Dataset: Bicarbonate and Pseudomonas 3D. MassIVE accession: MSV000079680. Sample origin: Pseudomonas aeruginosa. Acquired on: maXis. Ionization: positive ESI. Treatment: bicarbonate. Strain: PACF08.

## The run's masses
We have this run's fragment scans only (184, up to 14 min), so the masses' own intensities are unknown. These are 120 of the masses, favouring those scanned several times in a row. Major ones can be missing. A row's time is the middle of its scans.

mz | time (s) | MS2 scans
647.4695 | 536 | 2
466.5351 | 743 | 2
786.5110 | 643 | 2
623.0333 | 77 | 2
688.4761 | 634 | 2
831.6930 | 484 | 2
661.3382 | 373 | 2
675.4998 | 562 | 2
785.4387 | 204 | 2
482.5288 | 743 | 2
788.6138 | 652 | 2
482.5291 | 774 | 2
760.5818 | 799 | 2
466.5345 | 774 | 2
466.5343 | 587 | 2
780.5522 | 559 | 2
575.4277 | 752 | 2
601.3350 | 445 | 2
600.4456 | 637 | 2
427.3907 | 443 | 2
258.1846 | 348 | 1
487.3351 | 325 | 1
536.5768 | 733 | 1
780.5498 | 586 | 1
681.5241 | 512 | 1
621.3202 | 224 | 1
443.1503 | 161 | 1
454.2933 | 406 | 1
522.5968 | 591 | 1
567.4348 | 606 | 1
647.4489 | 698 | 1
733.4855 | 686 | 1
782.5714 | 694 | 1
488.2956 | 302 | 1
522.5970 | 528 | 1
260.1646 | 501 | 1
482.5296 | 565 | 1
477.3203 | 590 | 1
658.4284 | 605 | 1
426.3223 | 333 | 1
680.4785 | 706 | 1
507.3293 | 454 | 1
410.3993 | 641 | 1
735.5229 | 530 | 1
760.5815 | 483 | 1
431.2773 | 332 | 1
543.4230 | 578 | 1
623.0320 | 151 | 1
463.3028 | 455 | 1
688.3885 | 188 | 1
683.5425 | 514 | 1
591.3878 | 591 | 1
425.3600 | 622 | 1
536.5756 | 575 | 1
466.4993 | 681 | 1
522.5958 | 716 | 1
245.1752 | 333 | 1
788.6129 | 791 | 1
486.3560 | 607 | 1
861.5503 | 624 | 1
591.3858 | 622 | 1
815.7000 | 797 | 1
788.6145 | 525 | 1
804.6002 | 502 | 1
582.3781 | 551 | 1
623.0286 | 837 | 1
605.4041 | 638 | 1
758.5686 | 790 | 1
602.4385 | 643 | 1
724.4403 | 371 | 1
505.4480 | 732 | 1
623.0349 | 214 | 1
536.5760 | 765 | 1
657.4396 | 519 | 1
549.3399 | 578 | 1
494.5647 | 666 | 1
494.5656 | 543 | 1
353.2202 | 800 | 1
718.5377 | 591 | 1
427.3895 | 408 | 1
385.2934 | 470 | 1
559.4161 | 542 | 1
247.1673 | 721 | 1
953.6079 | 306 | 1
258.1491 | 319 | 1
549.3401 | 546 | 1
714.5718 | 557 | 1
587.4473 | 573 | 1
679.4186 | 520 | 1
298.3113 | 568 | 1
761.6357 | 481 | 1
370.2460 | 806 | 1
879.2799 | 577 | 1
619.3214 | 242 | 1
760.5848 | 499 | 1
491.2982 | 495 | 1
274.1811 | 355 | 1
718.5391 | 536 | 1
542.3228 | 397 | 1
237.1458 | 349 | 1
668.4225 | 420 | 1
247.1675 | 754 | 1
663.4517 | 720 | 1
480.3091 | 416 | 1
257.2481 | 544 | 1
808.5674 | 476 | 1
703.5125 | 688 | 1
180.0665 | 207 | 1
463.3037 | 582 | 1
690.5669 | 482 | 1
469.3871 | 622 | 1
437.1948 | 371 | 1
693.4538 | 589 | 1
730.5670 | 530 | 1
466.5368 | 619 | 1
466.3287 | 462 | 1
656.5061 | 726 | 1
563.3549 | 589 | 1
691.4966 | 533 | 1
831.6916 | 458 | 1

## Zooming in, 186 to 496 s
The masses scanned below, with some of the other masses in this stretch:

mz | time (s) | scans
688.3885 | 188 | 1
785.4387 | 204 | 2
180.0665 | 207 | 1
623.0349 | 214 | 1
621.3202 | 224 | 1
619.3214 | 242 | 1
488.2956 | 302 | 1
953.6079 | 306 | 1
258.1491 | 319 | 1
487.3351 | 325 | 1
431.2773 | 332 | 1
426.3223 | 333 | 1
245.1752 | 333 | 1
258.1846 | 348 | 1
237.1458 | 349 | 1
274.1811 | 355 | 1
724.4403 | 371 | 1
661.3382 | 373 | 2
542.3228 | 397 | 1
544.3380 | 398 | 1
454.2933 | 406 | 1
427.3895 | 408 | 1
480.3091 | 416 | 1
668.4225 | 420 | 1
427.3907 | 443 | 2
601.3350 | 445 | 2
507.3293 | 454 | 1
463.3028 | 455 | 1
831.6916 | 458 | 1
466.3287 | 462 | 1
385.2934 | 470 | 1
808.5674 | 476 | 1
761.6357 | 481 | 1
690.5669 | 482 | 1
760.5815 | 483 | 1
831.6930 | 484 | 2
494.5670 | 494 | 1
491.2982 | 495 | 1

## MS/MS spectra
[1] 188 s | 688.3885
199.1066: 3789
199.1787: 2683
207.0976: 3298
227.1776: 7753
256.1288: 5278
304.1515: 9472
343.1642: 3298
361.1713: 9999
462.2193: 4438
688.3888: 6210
Formula: undetermined. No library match.

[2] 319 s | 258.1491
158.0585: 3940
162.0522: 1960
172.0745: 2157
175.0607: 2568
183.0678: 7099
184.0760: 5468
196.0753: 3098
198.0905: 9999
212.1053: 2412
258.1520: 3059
Ranked ion formulas (unconfirmed): C16H20NO2+ 0.85. The first would be C16H19NO2 as [M+H]+. Assuming C16H20NO2+: fragments: 212.1053 C14H14NO+, 198.0905 C13H12NO+, 196.0753 C13H10NO+, 184.0760 C12H10NO+, 172.0745 C11H10NO+, 158.0585 C10H8NO+. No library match.

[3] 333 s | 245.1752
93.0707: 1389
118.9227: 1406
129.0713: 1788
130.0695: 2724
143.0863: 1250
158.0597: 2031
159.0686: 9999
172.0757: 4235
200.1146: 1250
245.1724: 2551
Formula: undetermined. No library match.

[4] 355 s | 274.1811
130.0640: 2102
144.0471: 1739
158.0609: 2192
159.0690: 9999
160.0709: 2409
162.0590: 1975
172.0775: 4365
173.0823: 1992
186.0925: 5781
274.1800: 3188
C17H24NO2+; most likely C17H23NO2 as [M+H]+. No structure assigned.

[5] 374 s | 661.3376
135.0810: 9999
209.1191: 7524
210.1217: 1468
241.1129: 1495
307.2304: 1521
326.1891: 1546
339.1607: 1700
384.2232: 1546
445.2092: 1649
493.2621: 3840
Best ion formula, uncertain: C39H49O9+. A better scan would help confirm this. Much of the strong signal is not assigned to this ion.

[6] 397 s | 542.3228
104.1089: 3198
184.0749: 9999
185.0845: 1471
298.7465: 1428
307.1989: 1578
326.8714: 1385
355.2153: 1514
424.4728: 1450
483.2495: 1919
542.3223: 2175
Best ion formula, uncertain: C28H49NO7P+.

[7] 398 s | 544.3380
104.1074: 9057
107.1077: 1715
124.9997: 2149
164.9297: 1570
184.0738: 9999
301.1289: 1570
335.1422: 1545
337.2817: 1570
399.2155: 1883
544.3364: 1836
Tentatively the lipid LPC 20:4 (C28H50NO7P, [M+H]+).

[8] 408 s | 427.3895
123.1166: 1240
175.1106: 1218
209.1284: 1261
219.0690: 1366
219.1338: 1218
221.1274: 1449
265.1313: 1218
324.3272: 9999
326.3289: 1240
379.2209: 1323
Best ion formula, uncertain: C25H51N2O3+. A better scan would help confirm this.

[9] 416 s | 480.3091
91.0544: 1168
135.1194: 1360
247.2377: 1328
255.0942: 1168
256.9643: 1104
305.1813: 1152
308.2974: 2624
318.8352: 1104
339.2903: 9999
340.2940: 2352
The ion is C23H47NO7P+.

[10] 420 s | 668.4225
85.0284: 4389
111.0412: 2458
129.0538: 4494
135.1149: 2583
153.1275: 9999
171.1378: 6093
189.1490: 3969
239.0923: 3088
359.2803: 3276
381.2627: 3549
C32H62NO13+; most likely C32H58O13 as [M+NH4]+. No structure assigned.
Assigned peaks: 85.0284 C4H5O2+; 129.0538 C6H9O3+; 153.1275 C10H17O+; 171.1378 C10H19O2+; 189.1490 C10H21O3+; 239.0923 C12H15O5+; 359.2803 C20H39O5+

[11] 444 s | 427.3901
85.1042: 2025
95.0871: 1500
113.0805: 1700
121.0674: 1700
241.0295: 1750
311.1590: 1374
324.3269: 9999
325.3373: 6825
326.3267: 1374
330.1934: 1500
Best ion formula, uncertain: C25H51N2O3+. Much of the strong signal is not assigned to this ion.

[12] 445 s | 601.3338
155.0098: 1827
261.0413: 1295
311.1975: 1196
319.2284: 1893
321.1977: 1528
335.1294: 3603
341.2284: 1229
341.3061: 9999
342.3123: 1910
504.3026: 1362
Tentatively the lipid LPI 18:0 (C27H53O12P, [M+H]+).
Assigned peaks: 155.0098 C3H8O5P+; 311.1975 C14H32O5P+; 319.2284 C20H31O3+; 341.3061 C21H41O3+

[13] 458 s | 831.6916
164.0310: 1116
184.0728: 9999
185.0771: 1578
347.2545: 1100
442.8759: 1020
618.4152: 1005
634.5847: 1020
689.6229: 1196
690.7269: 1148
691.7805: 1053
Tentatively the lipid SM 42:1;O3 (C47H95N2O7P, [M+H]+).
Assigned peaks: 184.0728 C5H15NO4P+; 634.5847 C37H81NO4P+

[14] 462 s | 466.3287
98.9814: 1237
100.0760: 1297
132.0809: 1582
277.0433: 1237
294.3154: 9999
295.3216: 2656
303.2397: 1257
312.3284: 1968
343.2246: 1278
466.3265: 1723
Best ion formula, uncertain: C23H49NO6P+.

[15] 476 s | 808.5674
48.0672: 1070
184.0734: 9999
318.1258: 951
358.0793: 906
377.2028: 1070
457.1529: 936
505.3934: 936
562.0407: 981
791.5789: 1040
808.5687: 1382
C42H83NO11P+; most likely C42H82NO11P as [M+H]+. No structure assigned. Class: Glycerophospholipids.
Structure candidates, most likely first: CCCCCCCCCCCCCCCC(=O)OCC(COP(=O)([O-])OCC[N+](C)(C)C)OC(=O)CCCCCCCC1OOC(CCCCCCCC)O1 as [M+H]+ (0.45); CCCCCCCCCCCCCCCC(=O)OCC(COP(=O)(O)OCC[N+](C)(C)C)OC(=O)CCCCCCCC1OOOC1CCCCCCCC as [M]+ (0.07); not listed (0.48)
Assigned peaks: 184.0734 C5H15NO4P+; 808.5687 C42H83NO11P+ precursor

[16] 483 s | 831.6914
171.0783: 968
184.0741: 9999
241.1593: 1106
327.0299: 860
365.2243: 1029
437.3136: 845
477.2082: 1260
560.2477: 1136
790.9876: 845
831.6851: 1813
Tentatively the lipid SM 42:0;O4 (C47H97N2O8P, [M+H-H2O]+). A better scan would help confirm this.
Assigned peaks: 171.0783 C5H16O4P+; 241.1593 C17H21O+; 831.6851 C47H96N2O7P+ precursor

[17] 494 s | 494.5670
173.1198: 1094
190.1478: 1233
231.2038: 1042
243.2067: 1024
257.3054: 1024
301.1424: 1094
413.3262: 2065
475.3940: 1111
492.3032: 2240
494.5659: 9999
Best ion formula, uncertain: C34H72N+. A better scan would help confirm this.

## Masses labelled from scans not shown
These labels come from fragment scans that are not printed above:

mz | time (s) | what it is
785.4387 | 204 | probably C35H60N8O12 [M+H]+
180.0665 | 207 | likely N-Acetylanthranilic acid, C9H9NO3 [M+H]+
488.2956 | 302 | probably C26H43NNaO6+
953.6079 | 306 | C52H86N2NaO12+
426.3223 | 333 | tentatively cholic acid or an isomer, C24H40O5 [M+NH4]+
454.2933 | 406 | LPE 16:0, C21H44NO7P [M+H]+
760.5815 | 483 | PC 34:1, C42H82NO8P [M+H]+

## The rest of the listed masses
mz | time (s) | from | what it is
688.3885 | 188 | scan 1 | unknown
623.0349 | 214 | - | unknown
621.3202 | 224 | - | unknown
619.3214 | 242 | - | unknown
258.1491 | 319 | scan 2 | unknown
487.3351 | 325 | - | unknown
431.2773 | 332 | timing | probably [M+Na]+ of the molecule that gives 426.3223 (tentatively cholic acid or an isomer)
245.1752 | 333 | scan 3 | unknown
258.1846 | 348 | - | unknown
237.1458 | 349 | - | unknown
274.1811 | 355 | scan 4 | probably C17H23NO2 [M+H]+
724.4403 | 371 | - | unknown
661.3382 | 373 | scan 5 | tentatively C39H49O9+ (the spectrum may be mixed)
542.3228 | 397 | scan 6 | tentatively C28H49NO7P+
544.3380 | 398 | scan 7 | tentatively LPC 20:4, C28H50NO7P [M+H]+
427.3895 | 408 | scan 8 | tentatively C25H51N2O3+
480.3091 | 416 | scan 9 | probably C23H47NO7P+
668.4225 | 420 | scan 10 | probably C32H58O13 [M+NH4]+
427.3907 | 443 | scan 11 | tentatively C25H51N2O3+ (the spectrum may be mixed)
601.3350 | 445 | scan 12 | tentatively LPI 18:0, C27H53O12P [M+H]+
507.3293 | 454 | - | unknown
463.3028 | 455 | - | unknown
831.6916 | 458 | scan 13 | tentatively SM 42:1;O3, C47H95N2O7P [M+H]+
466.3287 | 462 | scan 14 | tentatively C23H49NO6P+
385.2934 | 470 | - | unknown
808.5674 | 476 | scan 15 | probably C42H82NO11P [M+H]+
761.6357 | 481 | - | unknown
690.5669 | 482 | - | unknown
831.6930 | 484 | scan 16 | tentatively SM 42:0;O4, C47H97N2O8P [M+H-H2O]+
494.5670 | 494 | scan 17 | tentatively C34H72N+
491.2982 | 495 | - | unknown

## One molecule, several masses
- At 333 s, 2 masses probably come from one molecule, tentatively cholic acid or an isomer (C24H40O5): 426.3223 [M+NH4]+ and 431.2773 [M+Na]+.